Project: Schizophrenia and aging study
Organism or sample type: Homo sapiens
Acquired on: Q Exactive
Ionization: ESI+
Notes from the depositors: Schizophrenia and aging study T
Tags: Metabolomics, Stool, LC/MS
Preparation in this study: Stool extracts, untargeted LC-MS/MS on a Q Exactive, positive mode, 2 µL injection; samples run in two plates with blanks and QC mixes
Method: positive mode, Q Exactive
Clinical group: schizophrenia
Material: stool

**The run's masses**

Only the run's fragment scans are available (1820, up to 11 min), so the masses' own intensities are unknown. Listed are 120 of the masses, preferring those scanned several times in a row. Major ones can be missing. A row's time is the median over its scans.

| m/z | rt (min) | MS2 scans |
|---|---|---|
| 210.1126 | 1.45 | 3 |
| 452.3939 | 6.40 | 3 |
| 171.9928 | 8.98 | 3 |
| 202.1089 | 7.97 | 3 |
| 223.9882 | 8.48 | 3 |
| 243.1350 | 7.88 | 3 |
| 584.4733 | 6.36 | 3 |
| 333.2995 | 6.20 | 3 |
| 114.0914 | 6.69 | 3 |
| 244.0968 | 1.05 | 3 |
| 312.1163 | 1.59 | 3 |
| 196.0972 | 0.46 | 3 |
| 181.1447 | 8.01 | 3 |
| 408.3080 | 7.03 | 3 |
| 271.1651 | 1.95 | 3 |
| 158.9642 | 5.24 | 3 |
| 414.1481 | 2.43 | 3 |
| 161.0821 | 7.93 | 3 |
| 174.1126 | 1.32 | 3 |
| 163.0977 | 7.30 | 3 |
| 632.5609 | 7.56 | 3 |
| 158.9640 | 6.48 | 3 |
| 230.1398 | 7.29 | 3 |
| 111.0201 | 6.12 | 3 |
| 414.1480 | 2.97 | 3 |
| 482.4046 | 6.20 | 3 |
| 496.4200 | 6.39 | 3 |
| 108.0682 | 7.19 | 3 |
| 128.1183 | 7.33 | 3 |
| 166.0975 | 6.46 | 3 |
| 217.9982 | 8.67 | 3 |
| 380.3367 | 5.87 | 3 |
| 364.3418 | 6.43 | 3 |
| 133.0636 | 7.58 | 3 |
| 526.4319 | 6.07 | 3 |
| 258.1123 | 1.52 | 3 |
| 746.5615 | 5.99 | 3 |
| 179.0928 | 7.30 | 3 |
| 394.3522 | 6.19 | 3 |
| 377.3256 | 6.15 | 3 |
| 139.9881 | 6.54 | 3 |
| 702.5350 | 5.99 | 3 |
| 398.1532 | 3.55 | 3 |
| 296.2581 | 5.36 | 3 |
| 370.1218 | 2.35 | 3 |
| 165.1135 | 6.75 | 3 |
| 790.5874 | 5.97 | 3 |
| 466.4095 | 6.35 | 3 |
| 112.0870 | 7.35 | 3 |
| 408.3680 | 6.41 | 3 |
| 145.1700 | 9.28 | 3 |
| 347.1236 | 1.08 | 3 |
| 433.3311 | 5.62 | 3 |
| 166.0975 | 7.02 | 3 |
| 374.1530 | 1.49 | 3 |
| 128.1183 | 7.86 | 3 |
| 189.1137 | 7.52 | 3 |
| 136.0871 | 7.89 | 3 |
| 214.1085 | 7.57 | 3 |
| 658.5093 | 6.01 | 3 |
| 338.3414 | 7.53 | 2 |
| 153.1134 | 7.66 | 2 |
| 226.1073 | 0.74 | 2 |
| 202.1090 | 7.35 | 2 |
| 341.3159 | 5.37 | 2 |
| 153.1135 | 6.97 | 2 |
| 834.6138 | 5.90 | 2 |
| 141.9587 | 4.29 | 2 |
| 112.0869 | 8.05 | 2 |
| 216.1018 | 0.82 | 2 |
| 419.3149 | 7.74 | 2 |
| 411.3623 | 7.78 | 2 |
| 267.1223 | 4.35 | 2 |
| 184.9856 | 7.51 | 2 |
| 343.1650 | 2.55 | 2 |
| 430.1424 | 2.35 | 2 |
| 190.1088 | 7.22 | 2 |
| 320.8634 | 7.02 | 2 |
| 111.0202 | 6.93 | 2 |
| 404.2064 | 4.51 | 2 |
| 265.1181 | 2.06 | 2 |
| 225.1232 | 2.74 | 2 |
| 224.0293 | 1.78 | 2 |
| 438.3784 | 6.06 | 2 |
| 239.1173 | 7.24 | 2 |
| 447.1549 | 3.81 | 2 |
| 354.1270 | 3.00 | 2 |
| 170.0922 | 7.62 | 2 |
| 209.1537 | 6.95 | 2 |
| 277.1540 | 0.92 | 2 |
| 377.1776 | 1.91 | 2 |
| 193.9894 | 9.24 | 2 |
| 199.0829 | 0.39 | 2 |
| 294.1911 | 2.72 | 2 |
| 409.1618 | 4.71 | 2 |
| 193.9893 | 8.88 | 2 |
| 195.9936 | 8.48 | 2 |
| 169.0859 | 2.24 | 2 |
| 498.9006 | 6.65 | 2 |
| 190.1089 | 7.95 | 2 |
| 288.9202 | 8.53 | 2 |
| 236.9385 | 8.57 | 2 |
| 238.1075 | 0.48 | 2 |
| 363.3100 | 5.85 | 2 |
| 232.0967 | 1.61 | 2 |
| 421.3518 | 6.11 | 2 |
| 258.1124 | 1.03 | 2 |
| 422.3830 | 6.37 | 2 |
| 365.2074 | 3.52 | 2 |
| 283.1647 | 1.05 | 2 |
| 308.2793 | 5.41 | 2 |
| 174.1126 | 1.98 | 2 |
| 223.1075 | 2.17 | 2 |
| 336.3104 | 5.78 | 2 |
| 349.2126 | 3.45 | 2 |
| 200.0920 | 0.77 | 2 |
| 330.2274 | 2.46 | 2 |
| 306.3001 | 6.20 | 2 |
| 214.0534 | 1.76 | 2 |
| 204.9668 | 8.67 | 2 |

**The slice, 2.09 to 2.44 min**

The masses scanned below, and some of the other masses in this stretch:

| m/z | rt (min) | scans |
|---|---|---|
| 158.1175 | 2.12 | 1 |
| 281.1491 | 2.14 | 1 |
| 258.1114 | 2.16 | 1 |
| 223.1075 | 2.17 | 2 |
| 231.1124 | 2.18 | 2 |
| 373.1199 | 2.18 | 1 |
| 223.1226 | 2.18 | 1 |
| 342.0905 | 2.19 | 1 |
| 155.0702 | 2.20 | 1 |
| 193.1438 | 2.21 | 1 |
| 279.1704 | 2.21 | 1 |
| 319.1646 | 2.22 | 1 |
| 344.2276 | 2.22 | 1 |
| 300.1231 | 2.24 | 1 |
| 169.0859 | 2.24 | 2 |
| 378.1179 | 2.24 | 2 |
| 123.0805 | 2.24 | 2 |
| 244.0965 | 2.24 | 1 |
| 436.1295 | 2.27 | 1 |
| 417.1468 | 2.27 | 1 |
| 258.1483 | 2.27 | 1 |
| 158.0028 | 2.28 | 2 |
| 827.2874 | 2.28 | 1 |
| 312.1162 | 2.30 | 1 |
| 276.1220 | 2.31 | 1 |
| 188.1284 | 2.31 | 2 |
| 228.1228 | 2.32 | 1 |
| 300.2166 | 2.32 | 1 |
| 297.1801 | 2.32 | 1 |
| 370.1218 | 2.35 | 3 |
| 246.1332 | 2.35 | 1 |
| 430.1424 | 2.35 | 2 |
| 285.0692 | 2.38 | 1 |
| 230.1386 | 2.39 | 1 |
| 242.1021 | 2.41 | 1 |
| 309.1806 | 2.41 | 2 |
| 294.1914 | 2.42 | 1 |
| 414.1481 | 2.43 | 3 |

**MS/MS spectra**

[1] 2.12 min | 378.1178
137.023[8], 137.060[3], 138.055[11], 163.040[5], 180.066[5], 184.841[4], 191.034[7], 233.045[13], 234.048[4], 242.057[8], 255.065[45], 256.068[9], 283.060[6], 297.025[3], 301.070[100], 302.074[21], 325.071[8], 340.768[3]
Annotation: Composition C18H20NO8+; not identified further. Confidence 0.99.
Fragment ions: 137.023 C7H5O3+ | 163.040 C9H7O3+ | 180.066 C9H10NO3+ | 191.034 C10H7O4+ | 233.045 C12H9O5+ | 255.065 C15H11O4+ | 283.060 C16H11O5+ | 301.070 C16H13O6+ | 325.071 C18H13O6+

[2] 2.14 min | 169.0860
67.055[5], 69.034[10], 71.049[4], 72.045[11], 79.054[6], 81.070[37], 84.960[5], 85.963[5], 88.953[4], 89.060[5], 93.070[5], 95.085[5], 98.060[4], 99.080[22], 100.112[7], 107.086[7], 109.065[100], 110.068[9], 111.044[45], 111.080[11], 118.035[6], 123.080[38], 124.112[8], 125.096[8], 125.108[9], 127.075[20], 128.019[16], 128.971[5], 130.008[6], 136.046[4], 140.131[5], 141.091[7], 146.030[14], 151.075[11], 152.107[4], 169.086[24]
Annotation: Likely formula C9H12O3 ([M+H]+, ion C9H13O3+). Confidence 0.79.
Fragment ions: 67.055 C5H7+ | 69.034 C4H5O+ | 79.054 C6H7+ | 81.070 C6H9+ | 89.060 C4H9O2+ | 93.070 C7H9+ | 95.085 C7H11+ | 99.080 C6H11O+ | 107.086 C8H11+ | 109.065 C7H9O+ | 111.044 C6H7O2+ | 111.080 C7H11O+ | 123.080 C8H11O+ | 125.096 C8H13O+ | 127.075 C7H11O2+ | 141.091 C8H13O2+ | 151.075 C9H11O2+ | 169.086 C9H13O3+ (precursor)
Ranked candidates for C9H12O3 [M+H]+: 3-methyl-2-(3-oxobutyl)-2H-furan-5-one, CC(=O)CCC1OC(=O)C=C1C 13% | 3,5-dimethyl-5-(2-oxopropyl)furan-2-one, CC(=O)CC1(C)C=C(C)C(=O)O1 5% | CC(=O)CCC1=C(C)COC1=O (in silico) 4% | none of these 78%

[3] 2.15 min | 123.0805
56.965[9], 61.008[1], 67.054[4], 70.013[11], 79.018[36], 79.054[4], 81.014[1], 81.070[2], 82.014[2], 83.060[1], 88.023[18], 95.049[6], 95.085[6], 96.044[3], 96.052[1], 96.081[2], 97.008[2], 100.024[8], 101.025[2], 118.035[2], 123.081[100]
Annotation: Likely formula C8H10O ([M+H]+, ion C8H11O+). Confidence 0.96.
Fragment ions: 67.054 C5H7+ | 79.018 C5H3O+ | 79.054 C6H7+ | 81.070 C6H9+ | 95.049 C6H7O+ | 95.085 C7H11+ | 123.081 C8H11O+ (precursor)

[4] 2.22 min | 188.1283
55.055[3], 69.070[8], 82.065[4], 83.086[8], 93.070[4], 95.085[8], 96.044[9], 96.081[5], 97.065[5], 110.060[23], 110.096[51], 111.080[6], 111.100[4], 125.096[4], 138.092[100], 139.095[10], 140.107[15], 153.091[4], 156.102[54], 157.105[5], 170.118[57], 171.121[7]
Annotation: Likely formula C9H17NO3 ([M+H]+, ion C9H18NO3+). Confidence 0.99.
Fragment ions: 69.070 C5H9+ | 83.086 C6H11+ | 93.070 C7H9+ | 95.085 C7H11+ | 96.044 C5H6NO+ | 96.081 C6H10N+ | 97.065 C6H9O+ | 110.060 C6H8NO+ | 110.096 C7H12N+ | 111.080 C7H11O+ | 138.092 C8H12NO+ | 140.107 C8H14NO+ | 153.091 C9H13O2+ | 156.102 C8H14NO2+ | 170.118 C9H16NO2+

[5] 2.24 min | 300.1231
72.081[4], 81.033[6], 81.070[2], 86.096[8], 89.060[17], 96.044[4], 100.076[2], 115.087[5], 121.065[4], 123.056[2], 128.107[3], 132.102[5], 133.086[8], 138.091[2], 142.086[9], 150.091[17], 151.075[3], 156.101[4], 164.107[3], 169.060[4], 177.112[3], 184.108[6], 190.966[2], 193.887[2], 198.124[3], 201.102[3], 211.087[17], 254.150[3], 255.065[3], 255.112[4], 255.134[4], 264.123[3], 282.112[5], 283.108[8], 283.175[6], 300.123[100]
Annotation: Losses from the precursor: H2O to 282.112, C2H7N to 255.065. Low-mass fragments fit 164.107 C10H14NO+, 150.091 C9H12NO+, 142.086 C7H12NO2+, 138.091 C8H12NO+, 133.086 C6H13O3+, 132.102 C6H14NO2+, 128.107 C7H14NO+, 121.065 C8H9O+, 115.087 C5H11N2O+, 100.076 C5H10NO+, 96.044 C5H6NO+, 89.060 C4H9O2+, 86.096 C5H12N+, 81.070 C6H9+, 81.033 C5H5O+, 72.081 C4H10N+. Formula: undetermined. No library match.

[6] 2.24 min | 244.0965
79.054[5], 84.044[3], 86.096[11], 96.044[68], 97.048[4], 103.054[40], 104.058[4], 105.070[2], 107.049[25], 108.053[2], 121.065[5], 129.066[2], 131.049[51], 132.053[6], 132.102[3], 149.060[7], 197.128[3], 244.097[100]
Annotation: Composition C14H14NO3+; not identified further. Confidence 0.94.
Fragment ions: 79.054 C6H7+ | 84.044 C4H6NO+ | 96.044 C5H6NO+ | 103.054 C8H7+ | 107.049 C7H7O+ | 121.065 C8H9O+ | 131.049 C9H7O+ | 149.060 C9H9O2+ | 244.097 C14H14NO3+ (precursor)

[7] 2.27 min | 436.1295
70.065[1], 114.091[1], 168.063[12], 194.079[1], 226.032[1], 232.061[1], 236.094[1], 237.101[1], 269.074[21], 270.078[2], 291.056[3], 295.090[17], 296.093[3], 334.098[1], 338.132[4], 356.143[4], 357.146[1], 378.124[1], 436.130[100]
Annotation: Likely formula C21H23N3O4S ([M+Na]+, ion C21H23N3NaO4S+). This ion alone may not settle the call. Confidence 0.81.
Fragment ions: 70.065 C4H8N+ | 168.063 C6H11NNaO3+ | 194.079 C8H13NNaO3+ | 226.032 C13H8NOS+ | 269.074 C15H13N2OS+ | 291.056 C15H12N2NaOS+ | 295.090 C17H15N2OS+ | 338.132 C19H20N3OS+ | 356.143 C19H22N3O2S+ | 436.130 C21H23N3NaO4S+ (precursor)

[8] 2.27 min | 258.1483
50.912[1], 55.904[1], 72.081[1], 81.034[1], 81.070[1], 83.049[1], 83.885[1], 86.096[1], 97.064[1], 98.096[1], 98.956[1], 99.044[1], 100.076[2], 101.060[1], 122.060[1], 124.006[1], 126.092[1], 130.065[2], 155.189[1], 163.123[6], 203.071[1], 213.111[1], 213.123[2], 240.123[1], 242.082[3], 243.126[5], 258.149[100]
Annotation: Low-mass fragments fit 163.123 C10H15N2+, 130.065 C9H8N+, 126.092 C7H12NO+, 122.060 C7H8NO+, 101.060 C5H9O2+, 100.076 C5H10NO+, 99.044 C5H7O2+, 98.096 C6H12N+, 86.096 C5H12N+, 83.049 C5H7O+, 81.070 C6H9+, 81.034 C5H5O+, 72.081 C4H10N+. Formula: undetermined. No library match.

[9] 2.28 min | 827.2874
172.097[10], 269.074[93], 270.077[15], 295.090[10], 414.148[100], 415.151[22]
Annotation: Elutes with scan 7, and the two masses fit one molecule, C21H23N3O4S, as [M+Na]+ there and [2M+H]+ here. So this ion is probably C42H47N6O8S2+.
Fragment ions: 172.097 C8H14NO3+

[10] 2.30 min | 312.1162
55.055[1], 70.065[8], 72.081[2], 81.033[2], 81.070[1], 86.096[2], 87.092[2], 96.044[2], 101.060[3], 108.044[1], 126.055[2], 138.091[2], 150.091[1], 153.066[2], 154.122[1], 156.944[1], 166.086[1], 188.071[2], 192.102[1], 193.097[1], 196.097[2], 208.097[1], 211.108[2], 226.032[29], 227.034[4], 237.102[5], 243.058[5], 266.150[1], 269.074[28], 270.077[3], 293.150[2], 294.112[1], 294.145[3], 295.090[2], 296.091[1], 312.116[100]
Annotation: Likely formula C17H17N3OS ([M+H]+, ion C17H18N3OS+). Confidence 0.87.
Fragment ions: 55.055 C4H7+ | 70.065 C4H8N+ | 72.081 C4H10N+ | 81.033 C5H5O+ | 86.096 C5H12N+ | 87.092 C4H11N2+ | 96.044 C5H6NO+ | 108.044 C6H6NO+ | 138.091 C8H12NO+ | 150.091 C9H12NO+ | 226.032 C13H8NOS+ | 237.102 C15H13N2O+ | 243.058 C13H11N2OS+ | 269.074 C15H13N2OS+ | 295.090 C17H15N2OS+ | 312.116 C17H18N3OS+ (precursor)
Ranked candidates for C17H17N3OS [M+H]+: 6-piperazin-1-ylbenzo[b][1,4]benzothiazepin-2-ol, Oc1ccc2c(c1)Sc1ccccc1C(N1CCNCC1)=N2 32% | Oc1ccc2c(c1)C(N1CCNCC1)=Nc1ccccc1S2 (in silico) 7% | 6-piperazin-1-ylbenzo[b][1,4]benzothiazepine 11-oxide, O=S1c2ccccc2N=C(N2CCNCC2)c2ccccc21 4% | 6-piperazin-1-ylbenzo[b][1,4]benzothiazepin-9-ol, Oc1ccc2c(c1)Sc1ccccc1N=C2N1CCNCC1 3% | none of these 54%

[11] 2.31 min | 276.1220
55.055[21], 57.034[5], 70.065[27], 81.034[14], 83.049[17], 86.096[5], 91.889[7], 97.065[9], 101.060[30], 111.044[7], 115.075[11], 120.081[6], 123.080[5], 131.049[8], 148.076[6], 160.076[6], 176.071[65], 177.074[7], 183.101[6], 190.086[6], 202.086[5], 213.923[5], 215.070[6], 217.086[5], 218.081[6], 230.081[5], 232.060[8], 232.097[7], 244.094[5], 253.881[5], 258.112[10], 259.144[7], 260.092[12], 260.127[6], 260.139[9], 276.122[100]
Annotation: Composition C15H18NO4+; not identified further. Confidence 0.99.
Fragment ions: 55.055 C4H7+ | 57.034 C3H5O+ | 70.065 C4H8N+ | 81.034 C5H5O+ | 83.049 C5H7O+ | 86.096 C5H12N+ | 97.065 C6H9O+ | 101.060 C5H9O2+ | 111.044 C6H7O2+ | 115.075 C6H11O2+ | 120.081 C8H10N+ | 123.080 C8H11O+ | 131.049 C9H7O+ | 148.076 C9H10NO+ | 160.076 C10H10NO+ | 176.071 C10H10NO2+ | 183.101 C10H15O3+ | 190.086 C11H12NO2+ | 202.086 C12H12NO2+ | 215.070 C13H11O3+ | 217.086 C13H13O3+ | 218.081 C12H12NO3+ | 230.081 C13H12NO3+ | 232.060 C12H10NO4+ | 232.097 C13H14NO3+ | 258.112 C15H16NO3+ | 260.092 C14H14NO4+ | 276.122 C15H18NO4+ (precursor)

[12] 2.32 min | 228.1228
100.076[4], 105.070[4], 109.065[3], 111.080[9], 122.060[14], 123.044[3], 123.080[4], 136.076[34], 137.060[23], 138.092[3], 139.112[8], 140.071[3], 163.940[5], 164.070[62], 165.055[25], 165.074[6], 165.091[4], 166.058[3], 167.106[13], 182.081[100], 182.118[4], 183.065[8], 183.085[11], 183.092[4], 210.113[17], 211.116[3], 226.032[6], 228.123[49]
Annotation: Composition C11H18NO4+; not identified further. Confidence 1.00.
Fragment ions: 111.080 C7H11O+ | 122.060 C7H8NO+ | 123.080 C8H11O+ | 136.076 C8H10NO+ | 137.060 C8H9O2+ | 139.112 C9H15O+ | 164.070 C9H10NO2+ | 165.055 C9H9O3+ | 167.106 C10H15O2+ | 182.081 C9H12NO3+ | 182.118 C10H16NO2+ | 183.065 C9H11O4+ | 210.113 C11H16NO3+ | 228.123 C11H18NO4+ (precursor)

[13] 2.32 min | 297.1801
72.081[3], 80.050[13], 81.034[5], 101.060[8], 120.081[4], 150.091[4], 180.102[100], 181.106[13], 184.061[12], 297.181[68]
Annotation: Ion formula probably C15H25N2O4+. This ion alone may not settle the call. Confidence 0.61.
Fragment ions: 80.050 C5H6N+ | 81.034 C5H5O+ | 101.060 C5H9O2+ | 180.102 C10H14NO2+ | 184.061 C8H10NO4+ | 297.181 C15H25N2O4+ (precursor)

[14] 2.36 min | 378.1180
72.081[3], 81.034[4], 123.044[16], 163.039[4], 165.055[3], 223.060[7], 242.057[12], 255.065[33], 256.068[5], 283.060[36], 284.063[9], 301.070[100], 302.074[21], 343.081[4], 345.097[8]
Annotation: Likely formula C18H16O8 ([M+NH4]+, ion C18H20NO8+). Confidence 0.94.
Fragment ions: 123.044 C7H7O2+ | 223.060 C11H11O5+ | 242.057 C14H10O4+• | 255.065 C15H11O4+ | 283.060 C16H11O5+ | 301.070 C16H13O6+ | 343.081 C18H15O7+

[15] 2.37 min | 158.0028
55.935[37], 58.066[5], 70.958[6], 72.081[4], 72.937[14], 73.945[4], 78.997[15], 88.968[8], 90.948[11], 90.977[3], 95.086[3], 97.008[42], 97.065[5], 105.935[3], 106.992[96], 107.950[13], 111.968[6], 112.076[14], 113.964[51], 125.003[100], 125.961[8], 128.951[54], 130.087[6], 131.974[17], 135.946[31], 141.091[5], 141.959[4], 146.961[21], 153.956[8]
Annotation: Probably not a sample metabolite as such: iron adduct ion, FeC5H10O2+. A better scan would help confirm this. Confidence 0.95.

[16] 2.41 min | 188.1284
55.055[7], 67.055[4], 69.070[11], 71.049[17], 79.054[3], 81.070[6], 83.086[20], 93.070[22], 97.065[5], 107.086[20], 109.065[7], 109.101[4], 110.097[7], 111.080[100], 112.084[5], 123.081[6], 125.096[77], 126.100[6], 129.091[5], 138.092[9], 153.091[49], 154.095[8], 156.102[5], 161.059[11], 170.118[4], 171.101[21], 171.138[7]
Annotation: Likely formula C9H14O3 ([M+NH4]+, ion C9H18NO3+). Confidence 0.92. Likely class: Lactones.
Fragment ions: 55.055 C4H7+ | 69.070 C5H9+ | 71.049 C4H7O+ | 81.070 C6H9+ | 83.086 C6H11+ | 93.070 C7H9+ | 97.065 C6H9O+ | 107.086 C8H11+ | 109.065 C7H9O+ | 109.101 C8H13+ | 111.080 C7H11O+ | 123.081 C8H11O+ | 125.096 C8H13O+ | 129.091 C7H13O2+ | 153.091 C9H13O2+ | 156.102 C8H14NO2+ | 170.118 C9H16NO2+ | 171.101 C9H15O3+
Ranked candidates for C9H14O3 [M+NH4]+: 5-acetyl-4,4,5-trimethyloxolan-2-one, CC(=O)C1(C)OC(=O)CC1(C)C 6% | 7-acetyl-7-methyloxepan-2-one, CC(=O)C1(C)CCCCC(=O)O1 4% | none of these 90%

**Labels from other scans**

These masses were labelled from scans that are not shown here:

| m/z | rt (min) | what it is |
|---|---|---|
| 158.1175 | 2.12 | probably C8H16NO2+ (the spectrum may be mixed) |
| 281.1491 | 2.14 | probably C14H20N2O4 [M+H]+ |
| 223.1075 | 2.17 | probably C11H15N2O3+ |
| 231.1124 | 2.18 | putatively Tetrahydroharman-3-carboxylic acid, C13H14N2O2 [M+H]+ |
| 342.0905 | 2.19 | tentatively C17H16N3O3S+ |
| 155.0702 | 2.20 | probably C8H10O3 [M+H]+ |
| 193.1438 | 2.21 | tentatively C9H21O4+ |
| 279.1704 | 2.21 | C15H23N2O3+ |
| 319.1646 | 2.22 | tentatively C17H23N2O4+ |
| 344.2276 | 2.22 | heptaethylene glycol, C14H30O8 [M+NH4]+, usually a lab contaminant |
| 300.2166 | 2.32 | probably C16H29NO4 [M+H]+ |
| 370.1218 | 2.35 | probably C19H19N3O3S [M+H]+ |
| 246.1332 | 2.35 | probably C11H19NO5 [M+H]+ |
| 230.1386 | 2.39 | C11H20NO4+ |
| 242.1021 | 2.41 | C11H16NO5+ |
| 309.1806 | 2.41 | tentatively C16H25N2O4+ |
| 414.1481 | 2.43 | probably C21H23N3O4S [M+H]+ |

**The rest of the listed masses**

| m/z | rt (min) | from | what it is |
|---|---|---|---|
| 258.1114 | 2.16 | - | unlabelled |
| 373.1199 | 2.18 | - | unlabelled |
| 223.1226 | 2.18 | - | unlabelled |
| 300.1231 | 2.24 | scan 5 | unlabelled |
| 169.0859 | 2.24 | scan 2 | probably C9H12O3 [M+H]+ |
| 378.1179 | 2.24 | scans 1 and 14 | probably C18H16O8 [M+NH4]+ |
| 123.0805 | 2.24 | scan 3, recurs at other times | probably C8H10O [M+H]+ (perhaps background, or a peak's tail) |
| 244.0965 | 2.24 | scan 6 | C14H14NO3+ |
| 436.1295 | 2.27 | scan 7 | probably C21H23N3O4S [M+Na]+ |
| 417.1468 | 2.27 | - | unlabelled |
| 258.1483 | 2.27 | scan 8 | unlabelled |
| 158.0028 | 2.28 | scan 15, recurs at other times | probably an iron adduct ion (perhaps background, or a peak's tail) |
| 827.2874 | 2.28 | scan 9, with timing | probably [2M+H]+ of the molecule that gives 436.1295 (C21H23N3O4S) |
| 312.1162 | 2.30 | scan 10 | probably C17H17N3OS [M+H]+ |
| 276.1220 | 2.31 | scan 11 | C15H18NO4+ |
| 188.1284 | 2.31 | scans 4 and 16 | probably C9H17NO3 [M+H]+ |
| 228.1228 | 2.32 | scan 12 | C11H18NO4+ |
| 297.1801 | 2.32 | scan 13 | tentatively C15H25N2O4+ |
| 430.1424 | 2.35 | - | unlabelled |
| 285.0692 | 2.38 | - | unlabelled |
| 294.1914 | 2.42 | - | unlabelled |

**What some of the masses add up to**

- At 2.27 min, 2 masses probably come from one molecule, C21H23N3O4S: 436.1295 [M+Na]+ and 827.2874 [2M+H]+.